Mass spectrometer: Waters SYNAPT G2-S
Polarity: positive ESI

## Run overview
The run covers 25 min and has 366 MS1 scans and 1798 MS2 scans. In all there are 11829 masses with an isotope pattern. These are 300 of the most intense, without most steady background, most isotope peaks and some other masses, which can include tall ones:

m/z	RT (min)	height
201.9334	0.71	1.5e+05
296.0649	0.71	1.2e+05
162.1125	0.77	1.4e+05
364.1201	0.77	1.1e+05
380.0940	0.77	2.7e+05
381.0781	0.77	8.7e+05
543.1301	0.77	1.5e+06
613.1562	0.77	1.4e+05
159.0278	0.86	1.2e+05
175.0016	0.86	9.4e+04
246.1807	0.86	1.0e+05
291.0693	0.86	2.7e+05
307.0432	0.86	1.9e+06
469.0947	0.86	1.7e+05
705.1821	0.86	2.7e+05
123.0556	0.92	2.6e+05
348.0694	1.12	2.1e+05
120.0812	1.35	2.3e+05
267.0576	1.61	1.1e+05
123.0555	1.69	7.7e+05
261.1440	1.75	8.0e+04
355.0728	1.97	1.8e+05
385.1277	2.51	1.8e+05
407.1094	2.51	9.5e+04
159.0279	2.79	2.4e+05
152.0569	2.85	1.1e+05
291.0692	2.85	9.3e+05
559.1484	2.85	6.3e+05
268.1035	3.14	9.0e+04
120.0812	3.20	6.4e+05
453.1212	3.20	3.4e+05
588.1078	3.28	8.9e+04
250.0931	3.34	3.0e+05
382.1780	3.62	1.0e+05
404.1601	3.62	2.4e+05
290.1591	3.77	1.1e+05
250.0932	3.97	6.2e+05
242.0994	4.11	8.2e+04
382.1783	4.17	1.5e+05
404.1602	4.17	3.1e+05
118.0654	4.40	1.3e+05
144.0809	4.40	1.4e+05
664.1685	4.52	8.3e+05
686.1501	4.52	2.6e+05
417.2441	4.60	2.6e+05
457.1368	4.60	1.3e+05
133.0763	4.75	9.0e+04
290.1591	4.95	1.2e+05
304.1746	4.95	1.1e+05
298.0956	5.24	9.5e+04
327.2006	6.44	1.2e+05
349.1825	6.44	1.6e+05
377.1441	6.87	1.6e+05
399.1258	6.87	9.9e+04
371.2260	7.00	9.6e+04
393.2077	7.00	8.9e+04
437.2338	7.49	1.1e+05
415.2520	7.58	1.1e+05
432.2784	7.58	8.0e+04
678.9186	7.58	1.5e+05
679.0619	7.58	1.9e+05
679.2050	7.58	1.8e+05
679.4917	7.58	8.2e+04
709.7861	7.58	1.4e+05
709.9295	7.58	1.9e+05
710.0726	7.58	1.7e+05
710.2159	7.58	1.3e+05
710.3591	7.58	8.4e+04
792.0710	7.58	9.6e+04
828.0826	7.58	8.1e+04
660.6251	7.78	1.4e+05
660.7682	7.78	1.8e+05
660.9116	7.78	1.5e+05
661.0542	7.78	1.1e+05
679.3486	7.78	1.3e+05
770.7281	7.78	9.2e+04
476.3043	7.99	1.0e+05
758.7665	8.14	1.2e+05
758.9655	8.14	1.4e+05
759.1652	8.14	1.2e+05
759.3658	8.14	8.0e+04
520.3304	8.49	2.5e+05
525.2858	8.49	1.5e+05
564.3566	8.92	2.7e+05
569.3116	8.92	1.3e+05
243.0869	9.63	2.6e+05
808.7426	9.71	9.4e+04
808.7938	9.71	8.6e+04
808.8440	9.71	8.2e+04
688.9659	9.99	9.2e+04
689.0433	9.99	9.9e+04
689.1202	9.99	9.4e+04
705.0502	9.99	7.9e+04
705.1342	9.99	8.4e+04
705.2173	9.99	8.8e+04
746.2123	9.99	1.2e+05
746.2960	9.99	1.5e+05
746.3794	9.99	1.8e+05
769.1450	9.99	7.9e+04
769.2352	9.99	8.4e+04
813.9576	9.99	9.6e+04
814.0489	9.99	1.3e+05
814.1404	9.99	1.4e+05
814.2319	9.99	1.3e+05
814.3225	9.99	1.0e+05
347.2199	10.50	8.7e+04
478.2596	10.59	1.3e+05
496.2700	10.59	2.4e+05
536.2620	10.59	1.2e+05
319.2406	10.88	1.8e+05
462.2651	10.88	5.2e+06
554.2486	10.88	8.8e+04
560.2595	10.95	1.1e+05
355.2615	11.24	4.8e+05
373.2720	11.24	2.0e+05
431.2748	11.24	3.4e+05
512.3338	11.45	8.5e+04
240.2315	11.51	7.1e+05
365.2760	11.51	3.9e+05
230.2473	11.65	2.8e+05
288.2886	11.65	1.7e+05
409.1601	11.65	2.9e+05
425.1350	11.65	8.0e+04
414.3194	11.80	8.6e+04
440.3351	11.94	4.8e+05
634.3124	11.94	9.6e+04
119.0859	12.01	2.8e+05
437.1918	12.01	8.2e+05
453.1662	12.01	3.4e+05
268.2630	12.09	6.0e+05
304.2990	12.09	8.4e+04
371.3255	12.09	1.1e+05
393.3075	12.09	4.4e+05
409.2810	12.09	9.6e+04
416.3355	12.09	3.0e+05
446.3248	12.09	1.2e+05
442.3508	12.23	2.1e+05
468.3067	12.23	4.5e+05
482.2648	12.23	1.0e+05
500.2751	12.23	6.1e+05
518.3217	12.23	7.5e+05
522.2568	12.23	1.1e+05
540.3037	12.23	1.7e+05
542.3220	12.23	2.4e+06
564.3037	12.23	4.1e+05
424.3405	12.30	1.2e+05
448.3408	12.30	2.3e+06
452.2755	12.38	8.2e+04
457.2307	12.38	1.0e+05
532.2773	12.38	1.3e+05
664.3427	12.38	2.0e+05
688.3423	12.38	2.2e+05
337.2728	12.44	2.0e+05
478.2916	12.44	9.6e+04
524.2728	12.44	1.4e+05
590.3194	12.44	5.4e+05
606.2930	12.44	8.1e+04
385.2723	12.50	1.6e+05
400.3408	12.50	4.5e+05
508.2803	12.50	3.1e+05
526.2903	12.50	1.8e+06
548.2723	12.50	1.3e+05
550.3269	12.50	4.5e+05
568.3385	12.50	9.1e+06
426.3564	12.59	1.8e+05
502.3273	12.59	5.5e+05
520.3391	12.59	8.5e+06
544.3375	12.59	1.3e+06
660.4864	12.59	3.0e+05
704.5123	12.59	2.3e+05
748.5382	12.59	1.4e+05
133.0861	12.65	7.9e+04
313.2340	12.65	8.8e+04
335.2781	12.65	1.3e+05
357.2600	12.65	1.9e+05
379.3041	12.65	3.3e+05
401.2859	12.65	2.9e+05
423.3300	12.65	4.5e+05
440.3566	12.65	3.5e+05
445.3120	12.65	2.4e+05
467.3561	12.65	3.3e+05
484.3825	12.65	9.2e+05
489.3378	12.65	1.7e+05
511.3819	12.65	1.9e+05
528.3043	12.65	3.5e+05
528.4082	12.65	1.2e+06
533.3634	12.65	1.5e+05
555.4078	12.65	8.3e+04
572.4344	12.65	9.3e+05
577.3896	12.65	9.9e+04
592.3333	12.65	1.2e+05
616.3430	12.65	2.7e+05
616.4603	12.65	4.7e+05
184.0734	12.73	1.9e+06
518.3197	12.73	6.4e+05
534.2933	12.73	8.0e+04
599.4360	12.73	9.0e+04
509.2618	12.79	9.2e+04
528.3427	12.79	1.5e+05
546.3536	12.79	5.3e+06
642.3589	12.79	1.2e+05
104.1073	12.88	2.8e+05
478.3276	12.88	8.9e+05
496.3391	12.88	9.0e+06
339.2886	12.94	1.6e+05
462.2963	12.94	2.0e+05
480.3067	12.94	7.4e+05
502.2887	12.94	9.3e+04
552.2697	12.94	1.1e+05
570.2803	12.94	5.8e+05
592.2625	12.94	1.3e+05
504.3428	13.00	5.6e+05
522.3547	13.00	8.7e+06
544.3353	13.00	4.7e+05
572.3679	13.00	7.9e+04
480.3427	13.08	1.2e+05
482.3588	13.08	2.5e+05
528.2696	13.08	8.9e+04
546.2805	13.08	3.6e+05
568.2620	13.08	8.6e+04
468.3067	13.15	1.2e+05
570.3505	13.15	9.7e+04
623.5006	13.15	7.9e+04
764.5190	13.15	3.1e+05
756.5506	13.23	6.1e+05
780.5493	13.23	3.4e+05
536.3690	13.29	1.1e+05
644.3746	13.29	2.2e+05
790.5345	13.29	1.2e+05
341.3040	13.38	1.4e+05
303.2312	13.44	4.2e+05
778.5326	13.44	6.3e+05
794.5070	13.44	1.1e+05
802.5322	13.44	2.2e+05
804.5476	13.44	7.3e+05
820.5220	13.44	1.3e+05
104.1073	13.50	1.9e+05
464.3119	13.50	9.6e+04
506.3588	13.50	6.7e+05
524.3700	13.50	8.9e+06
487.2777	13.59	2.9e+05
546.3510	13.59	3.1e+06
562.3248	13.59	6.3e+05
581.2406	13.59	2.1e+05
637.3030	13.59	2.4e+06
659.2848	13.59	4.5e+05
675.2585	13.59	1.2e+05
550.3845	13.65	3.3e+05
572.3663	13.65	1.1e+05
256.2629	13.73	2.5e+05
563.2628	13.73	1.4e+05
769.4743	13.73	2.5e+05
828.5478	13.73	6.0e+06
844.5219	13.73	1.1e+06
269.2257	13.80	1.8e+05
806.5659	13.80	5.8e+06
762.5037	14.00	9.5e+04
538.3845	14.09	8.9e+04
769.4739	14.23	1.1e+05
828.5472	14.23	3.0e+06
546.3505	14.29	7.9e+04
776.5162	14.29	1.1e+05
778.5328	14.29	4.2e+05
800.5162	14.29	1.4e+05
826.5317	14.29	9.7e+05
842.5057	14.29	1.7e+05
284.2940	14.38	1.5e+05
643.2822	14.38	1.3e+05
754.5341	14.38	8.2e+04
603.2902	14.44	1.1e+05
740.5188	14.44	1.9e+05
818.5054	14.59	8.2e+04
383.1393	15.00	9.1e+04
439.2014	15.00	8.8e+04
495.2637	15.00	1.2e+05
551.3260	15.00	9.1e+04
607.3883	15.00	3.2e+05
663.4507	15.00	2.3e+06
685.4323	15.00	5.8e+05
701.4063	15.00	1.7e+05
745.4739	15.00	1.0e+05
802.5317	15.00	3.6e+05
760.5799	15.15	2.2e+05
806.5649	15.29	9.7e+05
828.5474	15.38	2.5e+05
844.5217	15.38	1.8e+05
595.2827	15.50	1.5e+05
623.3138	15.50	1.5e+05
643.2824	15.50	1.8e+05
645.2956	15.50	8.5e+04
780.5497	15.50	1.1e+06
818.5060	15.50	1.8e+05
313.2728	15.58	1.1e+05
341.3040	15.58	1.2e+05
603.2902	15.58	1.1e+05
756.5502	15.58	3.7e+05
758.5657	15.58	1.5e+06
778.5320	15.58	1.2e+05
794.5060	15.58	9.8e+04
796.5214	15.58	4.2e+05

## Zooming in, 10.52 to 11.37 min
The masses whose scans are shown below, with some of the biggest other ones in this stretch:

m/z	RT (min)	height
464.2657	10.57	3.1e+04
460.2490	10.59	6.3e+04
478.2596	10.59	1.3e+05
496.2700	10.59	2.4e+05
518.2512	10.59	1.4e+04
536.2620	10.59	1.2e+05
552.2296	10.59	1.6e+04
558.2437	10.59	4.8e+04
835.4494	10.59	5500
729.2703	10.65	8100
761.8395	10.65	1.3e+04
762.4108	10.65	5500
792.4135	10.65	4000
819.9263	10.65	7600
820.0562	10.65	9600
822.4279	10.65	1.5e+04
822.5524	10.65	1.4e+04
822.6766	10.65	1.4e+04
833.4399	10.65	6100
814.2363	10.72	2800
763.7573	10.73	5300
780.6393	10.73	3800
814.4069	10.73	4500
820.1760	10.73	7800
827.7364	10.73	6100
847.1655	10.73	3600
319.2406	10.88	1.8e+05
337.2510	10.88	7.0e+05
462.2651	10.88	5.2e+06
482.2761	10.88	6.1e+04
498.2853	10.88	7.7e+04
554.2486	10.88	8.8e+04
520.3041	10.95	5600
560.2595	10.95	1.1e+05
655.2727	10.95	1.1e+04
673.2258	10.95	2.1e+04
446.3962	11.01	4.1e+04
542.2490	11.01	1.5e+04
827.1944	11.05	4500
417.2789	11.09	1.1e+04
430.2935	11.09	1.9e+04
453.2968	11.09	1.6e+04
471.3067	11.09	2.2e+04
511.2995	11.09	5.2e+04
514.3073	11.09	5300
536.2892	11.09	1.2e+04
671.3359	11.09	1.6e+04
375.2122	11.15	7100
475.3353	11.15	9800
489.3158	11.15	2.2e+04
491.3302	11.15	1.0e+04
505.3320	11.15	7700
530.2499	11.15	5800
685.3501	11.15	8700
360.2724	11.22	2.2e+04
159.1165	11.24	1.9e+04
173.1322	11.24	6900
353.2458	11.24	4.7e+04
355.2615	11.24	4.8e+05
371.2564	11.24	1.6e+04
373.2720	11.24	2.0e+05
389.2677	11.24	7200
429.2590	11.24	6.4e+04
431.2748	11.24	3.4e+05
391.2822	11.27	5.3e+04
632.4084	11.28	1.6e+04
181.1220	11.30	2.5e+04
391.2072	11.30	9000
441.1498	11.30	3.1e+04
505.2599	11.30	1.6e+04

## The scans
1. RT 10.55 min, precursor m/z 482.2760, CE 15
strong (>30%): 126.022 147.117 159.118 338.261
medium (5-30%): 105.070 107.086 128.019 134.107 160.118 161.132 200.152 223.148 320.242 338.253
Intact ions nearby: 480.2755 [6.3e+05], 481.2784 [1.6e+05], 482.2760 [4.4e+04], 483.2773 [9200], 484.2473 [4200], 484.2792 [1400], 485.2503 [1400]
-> Small ions: 161.132 C12H17+, 159.118 C12H15+, 147.117 C11H15+, 107.086 C8H11+, 105.070 C8H9+.

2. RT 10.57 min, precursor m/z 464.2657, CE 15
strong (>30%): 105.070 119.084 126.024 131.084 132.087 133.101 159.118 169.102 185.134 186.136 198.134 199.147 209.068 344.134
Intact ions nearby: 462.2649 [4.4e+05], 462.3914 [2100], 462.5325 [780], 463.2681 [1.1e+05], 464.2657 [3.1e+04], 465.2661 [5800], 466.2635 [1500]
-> Small ions: 169.102 C13H13+, 133.101 C10H13+, 105.070 C8H9+.

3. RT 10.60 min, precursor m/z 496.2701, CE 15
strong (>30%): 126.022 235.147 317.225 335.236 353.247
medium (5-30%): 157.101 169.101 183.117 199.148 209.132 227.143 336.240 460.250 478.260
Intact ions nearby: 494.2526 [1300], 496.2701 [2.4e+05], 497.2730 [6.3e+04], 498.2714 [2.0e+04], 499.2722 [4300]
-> Composition C26H42NO6S+; not identified further. Class: Steroids and steroid derivatives.
Assigned peaks:
- 126.022 C2H8NO3S+
- 157.101 C12H13+
- 169.101 C13H13+
- 183.117 C14H15+
- 199.148 C15H19+
- 209.132 C16H17+
- 227.143 C16H19O+
- 235.147 C18H19+
- 317.225 C24H29+
- 335.236 C24H31O+
- 353.247 C24H33O2+
- 460.250 C26H38NO4S+ (2 H2O lost)

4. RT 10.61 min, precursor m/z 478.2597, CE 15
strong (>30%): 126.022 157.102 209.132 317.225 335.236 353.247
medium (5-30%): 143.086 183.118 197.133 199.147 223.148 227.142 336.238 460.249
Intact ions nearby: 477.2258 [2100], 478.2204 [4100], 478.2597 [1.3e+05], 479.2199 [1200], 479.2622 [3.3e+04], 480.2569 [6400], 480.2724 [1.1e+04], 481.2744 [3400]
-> Comes out with scan 3, and together they fit one molecule, C26H41NO6S, as [M+H]+ there and [M+H-H2O]+ here. Going by this scan only: Likely CC(CCC(=O)NCCS(=O)(=O)O)C1CCC2C3C(O)CC4CC(=O)CCC4(C)C3CC(O)C12C or a close isomer (C26H43NO7S, [M+H-2H2O]+). Class: Steroids and steroid derivatives.
Assigned peaks:
- 126.022 C2H8NO3S+
- 143.086 C11H11+
- 157.102 C12H13+
- 183.118 C14H15+
- 197.133 C15H17+
- 209.132 C16H17+
- 223.148 C17H19+
- 227.142 C16H19O+
- 335.236 C24H31O+
- 353.247 C24H33O2+

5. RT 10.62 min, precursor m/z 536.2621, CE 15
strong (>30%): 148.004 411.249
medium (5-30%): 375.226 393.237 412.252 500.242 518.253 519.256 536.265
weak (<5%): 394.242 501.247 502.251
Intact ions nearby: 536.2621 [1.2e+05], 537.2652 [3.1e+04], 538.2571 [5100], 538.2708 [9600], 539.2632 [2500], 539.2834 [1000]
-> Tentative composition C26H43NNaO7S+. Another ion of the same compound would help confirm this.

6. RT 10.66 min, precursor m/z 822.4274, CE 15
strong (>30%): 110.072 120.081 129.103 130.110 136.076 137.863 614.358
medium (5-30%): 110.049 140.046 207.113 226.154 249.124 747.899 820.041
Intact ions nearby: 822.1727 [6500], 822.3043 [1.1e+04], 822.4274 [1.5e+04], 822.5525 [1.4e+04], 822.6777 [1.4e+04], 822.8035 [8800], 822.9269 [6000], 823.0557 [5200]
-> Reads as multiply charged ion. Another ion of the same compound would help confirm this. The spectrum may be mixed.

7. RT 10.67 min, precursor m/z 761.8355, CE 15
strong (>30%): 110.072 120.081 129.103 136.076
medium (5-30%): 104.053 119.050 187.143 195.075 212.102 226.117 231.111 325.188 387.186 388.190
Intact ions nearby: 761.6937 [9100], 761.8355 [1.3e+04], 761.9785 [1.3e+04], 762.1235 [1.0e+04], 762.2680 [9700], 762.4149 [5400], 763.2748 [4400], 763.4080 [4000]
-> Small ions: 136.076 C8H10NO+, 129.103 C6H13N2O+, 120.081 C8H10N+, 110.072 C5H8N3+. Commonly read as 136.076 (tyrosine immonium), 120.081 (phenylalanine immonium), 110.072 (histidine immonium), though other structures fit. The spectrum may be mixed.

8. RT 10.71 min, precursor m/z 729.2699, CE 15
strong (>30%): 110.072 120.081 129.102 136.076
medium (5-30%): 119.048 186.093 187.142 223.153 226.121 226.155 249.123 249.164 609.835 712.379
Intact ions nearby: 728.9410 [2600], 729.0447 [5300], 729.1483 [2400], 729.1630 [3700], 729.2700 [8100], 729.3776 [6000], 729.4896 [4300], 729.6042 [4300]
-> Small ions: 136.076 C8H10NO+, 129.102 C6H13N2O+, 120.081 C8H10N+. Commonly read as 136.076 (tyrosine immonium), 120.081 (phenylalanine immonium), though other structures fit. The spectrum may be mixed.

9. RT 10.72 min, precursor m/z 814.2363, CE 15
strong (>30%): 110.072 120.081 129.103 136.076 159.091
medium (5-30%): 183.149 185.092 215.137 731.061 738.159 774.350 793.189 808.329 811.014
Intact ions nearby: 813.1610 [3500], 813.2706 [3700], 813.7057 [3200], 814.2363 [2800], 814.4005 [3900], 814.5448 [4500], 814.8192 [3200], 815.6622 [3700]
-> Small ions: 159.091 C10H11N2+, 129.103 C6H13N2O+, 120.081 C8H10N+. Commonly read as 159.091 (tryptophan immonium), 120.081 (phenylalanine immonium), though other structures fit. The spectrum may be mixed.

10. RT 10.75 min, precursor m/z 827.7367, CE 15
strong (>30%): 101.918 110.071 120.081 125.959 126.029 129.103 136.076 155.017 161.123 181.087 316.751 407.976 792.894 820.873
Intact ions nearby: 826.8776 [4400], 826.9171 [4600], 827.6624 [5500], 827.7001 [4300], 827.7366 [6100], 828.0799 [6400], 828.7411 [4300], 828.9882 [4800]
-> Small ions: 129.103 C6H13N2O+, 120.081 C8H10N+, 110.071 C5H8N3+. Commonly read as 120.081 (phenylalanine immonium), 110.071 (histidine immonium), though other structures fit. The spectrum may be mixed.

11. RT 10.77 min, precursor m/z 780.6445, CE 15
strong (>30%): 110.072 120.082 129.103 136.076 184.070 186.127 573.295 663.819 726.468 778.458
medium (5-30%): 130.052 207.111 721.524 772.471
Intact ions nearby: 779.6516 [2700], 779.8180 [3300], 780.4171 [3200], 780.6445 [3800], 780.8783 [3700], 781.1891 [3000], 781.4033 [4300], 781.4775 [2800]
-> Small ions: 129.103 C6H13N2O+. The spectrum may be mixed.

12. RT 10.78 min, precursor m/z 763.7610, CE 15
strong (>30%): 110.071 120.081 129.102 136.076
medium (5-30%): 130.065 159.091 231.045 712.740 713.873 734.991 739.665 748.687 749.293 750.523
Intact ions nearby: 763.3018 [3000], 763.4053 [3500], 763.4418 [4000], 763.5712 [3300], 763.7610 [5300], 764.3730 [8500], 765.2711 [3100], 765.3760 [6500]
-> Small ions: 159.091 C10H11N2+, 136.076 C8H10NO+, 130.065 C9H8N+, 120.081 C8H10N+, 110.071 C5H8N3+. Commonly read as 159.091 (tryptophan immonium), 136.076 (tyrosine immonium), 130.065 (indole methylene), though other structures fit. The spectrum may be mixed.

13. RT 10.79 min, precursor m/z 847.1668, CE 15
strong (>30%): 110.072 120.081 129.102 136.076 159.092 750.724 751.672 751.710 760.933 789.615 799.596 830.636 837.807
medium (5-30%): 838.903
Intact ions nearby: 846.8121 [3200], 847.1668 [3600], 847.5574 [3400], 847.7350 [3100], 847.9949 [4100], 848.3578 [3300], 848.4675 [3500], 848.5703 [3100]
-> Small ions: 159.092 C10H11N2+, 136.076 C8H10NO+, 120.081 C8H10N+. Commonly read as 159.092 (tryptophan immonium), 136.076 (tyrosine immonium), 120.081 (phenylalanine immonium), though other structures fit. The spectrum may be mixed.

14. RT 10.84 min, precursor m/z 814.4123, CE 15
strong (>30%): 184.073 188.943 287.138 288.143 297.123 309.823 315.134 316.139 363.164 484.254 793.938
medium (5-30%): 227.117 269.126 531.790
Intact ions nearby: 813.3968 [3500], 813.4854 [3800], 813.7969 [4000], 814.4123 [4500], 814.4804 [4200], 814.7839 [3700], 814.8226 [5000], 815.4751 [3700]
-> Unknown. The spectrum may be mixed.

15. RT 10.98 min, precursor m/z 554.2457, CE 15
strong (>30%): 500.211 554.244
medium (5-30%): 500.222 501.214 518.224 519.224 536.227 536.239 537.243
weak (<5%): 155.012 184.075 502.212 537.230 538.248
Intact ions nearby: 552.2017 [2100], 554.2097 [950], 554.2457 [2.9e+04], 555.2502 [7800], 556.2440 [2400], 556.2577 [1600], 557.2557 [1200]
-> Precursor loses H2O to 536.239.

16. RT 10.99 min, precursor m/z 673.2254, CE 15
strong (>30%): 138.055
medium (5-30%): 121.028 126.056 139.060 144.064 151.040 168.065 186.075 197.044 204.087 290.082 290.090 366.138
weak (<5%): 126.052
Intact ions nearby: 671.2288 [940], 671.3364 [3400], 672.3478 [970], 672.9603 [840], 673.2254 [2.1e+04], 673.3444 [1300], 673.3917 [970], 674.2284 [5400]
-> Level 3: related to the [M+H-H2O]+ ion of 6'-SLN, CC(=O)NC1C(O)OC(CO)C(OC2OC(COC3(C(=O)O)CC(O)C(NC(C)=O)C(C(O)C(O)CO)O3)C(O)C(O)C2O)C1O, with +O (+15.9949 Da). Ion formula C25H41N2O19+. Suggests an extra oxygen (hydroxylated or oxidized form). The formula is firmer than the structure.
Assigned peaks:
- 121.028 C7H5O2+
- 138.055 C7H8NO2+
- 151.040 C8H7O3+
- 168.065 C8H10NO3+
- 197.044 C9H9O5+
- 204.087 C8H14NO5+
- 290.082 C18H12NO3+

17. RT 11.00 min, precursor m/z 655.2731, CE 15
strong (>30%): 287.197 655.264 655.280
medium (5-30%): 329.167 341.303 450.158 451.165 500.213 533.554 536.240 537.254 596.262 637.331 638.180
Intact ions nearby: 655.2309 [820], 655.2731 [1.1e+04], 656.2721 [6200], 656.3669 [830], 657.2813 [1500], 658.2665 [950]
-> Not annotated. The spectrum may be mixed.

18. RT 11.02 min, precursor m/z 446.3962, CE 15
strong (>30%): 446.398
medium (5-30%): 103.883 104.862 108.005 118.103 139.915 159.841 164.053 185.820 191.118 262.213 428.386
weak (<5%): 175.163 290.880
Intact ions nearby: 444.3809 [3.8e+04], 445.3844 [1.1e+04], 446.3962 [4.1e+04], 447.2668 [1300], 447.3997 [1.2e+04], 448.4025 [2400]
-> Tentative composition C29H52NO2+. A better scan would help confirm this.

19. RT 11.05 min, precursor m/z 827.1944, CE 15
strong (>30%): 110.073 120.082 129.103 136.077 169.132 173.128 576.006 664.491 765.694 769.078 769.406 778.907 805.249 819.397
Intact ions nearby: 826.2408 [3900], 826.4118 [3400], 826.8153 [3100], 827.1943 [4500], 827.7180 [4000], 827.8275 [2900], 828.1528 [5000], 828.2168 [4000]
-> Small ions: 136.077 C8H10NO+, 129.103 C6H13N2O+. Commonly read as 136.077 (tyrosine immonium), though other structures fit. The spectrum may be mixed.

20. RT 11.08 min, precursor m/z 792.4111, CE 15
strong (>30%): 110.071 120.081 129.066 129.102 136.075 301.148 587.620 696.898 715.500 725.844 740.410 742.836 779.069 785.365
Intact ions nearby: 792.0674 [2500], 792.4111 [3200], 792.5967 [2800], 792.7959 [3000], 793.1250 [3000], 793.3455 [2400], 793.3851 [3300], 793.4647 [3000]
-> Small ions: 129.066 C5H9N2O2+, 120.081 C8H10N+, 110.071 C5H8N3+. Commonly read as 120.081 (phenylalanine immonium), 110.071 (histidine immonium), though other structures fit. The spectrum may be mixed.

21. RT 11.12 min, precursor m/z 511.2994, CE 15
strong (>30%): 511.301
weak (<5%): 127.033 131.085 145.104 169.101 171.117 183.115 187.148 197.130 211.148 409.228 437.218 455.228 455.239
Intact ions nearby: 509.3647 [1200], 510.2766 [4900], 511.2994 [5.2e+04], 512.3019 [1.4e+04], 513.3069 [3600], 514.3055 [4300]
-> Precursor loses C4H8 to 455.239. Small ions: 171.117 C13H15+, 169.101 C13H13+, 131.085 C10H11+.

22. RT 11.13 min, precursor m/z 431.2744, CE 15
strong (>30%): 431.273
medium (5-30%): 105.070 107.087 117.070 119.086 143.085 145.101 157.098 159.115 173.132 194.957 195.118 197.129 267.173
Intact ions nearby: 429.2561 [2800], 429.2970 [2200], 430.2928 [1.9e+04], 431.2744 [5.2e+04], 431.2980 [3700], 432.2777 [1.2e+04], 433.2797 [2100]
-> Small ions: 173.132 C13H17+, 145.101 C11H13+, 143.085 C11H11+, 119.086 C9H11+, 117.070 C9H9+, 105.070 C8H9+.

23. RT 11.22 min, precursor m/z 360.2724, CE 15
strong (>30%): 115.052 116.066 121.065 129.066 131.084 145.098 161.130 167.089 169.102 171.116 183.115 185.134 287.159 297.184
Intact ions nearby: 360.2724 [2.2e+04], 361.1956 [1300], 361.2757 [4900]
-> Tentative composition C19H38NO5+. The call may need more than this one scan. Much of the strong signal is not assigned to this ion.

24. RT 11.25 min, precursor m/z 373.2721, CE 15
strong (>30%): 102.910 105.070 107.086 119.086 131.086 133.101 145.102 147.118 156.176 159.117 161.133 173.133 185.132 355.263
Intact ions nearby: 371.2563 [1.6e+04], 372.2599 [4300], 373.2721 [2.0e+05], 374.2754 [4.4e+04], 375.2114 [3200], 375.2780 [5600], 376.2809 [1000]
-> Composition C24H37O3+; not identified further. Class: Steroids and steroid derivatives.
Assigned peaks:
- 105.070 C8H9+
- 107.086 C8H11+
- 119.086 C9H11+
- 131.086 C10H11+
- 133.101 C10H13+
- 145.102 C11H13+
- 147.118 C11H15+
- 159.117 C12H15+
- 161.133 C12H17+
- 173.133 C13H17+
- 185.132 C14H17+
- 355.263 C24H35O2+ (H2O lost)

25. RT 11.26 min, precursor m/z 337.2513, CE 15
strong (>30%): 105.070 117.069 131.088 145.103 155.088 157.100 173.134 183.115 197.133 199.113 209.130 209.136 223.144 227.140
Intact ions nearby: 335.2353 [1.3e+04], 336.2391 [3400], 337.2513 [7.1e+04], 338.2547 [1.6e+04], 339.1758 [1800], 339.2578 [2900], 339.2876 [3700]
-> Tentative composition C24H33O+. A better scan would help confirm this. Much of the strong signal is not assigned to this ion.

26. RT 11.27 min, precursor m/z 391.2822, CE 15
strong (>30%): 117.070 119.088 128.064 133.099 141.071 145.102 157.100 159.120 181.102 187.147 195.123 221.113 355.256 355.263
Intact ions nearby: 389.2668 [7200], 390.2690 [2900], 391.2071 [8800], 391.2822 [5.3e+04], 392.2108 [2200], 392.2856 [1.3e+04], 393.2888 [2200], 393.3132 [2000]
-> Tentative composition C24H39O4+. A better scan would help confirm this.

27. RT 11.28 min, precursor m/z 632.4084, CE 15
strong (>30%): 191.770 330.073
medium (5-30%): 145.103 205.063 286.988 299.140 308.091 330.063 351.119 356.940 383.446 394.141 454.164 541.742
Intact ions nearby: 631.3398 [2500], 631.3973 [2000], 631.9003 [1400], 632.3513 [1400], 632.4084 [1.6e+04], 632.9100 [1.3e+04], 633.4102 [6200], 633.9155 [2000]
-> Not annotated. The spectrum may be mixed.

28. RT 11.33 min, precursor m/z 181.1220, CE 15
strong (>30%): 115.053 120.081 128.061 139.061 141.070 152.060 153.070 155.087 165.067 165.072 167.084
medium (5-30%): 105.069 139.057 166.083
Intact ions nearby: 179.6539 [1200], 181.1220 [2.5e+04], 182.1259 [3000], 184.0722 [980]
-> Small ions: 120.081 C8H10N+, 105.069 C8H9+. Commonly read as 120.081 (phenylalanine immonium), though other structures fit.

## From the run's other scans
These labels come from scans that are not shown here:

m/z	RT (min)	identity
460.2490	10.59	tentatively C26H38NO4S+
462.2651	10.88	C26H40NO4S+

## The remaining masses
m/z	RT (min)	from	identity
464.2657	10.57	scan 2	unassigned
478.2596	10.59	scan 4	likely CC(CCC(=O)NCCS(=O)(=O)O)C1CCC2C3C(O)CC4CC(=O)CCC4(C)C3CC(O)C12C or an isomer, C26H43NO7S [M+H-2H2O]+
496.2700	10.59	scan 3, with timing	probably [M+H-H2O]+ of the molecule that gives 478.2596 (C26H43NO7S)
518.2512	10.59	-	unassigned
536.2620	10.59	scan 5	tentatively C26H43NNaO7S+
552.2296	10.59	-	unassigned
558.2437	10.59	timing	probably [M+2Na-H]+ of the molecule that gives 478.2596 (C26H43NO7S)
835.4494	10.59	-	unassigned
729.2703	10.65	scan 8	unassigned
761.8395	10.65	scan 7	unassigned
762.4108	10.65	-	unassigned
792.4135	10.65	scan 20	unassigned
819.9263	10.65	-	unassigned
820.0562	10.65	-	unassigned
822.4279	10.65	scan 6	probably a multiply charged ion
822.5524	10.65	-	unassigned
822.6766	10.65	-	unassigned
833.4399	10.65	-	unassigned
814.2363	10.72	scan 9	unassigned
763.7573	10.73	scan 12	unassigned
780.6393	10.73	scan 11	unassigned
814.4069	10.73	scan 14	unassigned
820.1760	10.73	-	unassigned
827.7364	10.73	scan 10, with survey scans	probably an isotope peak of 827.2263
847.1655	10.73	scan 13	unassigned
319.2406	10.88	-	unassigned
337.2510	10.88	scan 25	tentatively C24H33O+ (the spectrum may be mixed)
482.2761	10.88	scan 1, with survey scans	probably an isotope peak of 480.2753
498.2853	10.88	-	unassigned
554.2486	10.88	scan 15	unassigned
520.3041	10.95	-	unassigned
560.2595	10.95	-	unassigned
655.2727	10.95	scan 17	unassigned
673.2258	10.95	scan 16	C25H41N2O19+
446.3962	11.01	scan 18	tentatively C29H52NO2+
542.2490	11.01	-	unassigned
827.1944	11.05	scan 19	unassigned
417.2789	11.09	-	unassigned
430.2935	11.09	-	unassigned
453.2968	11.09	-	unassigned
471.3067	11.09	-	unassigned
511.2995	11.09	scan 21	unassigned
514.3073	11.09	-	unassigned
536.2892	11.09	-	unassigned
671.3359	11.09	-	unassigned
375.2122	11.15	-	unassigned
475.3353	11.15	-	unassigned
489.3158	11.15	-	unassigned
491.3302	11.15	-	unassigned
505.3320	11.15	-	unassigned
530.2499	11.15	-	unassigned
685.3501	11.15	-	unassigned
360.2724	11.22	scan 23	tentatively C19H38NO5+ (the spectrum may be mixed)
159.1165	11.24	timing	probably an in-source fragment of the molecule that gives 373.2720 (C24H37O3+)
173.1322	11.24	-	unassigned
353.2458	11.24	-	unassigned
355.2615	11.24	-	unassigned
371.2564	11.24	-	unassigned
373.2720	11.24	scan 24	C24H37O3+
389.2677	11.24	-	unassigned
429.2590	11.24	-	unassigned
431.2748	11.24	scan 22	unassigned
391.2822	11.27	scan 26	tentatively C24H39O4+
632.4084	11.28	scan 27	unassigned
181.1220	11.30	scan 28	unassigned
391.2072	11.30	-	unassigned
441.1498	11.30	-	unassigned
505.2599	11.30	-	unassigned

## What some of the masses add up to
- At 10.59 min, 3 masses probably come from one molecule, likely CC(CCC(=O)NCCS(=O)(=O)O)C1CCC2C3C(O)CC4CC(=O)CCC4(C)C3CC(O)C12C or an isomer (C26H43NO7S): 478.2596 [M+H-2H2O]+, 496.2700 [M+H-H2O]+ and 558.2437 [M+2Na-H]+.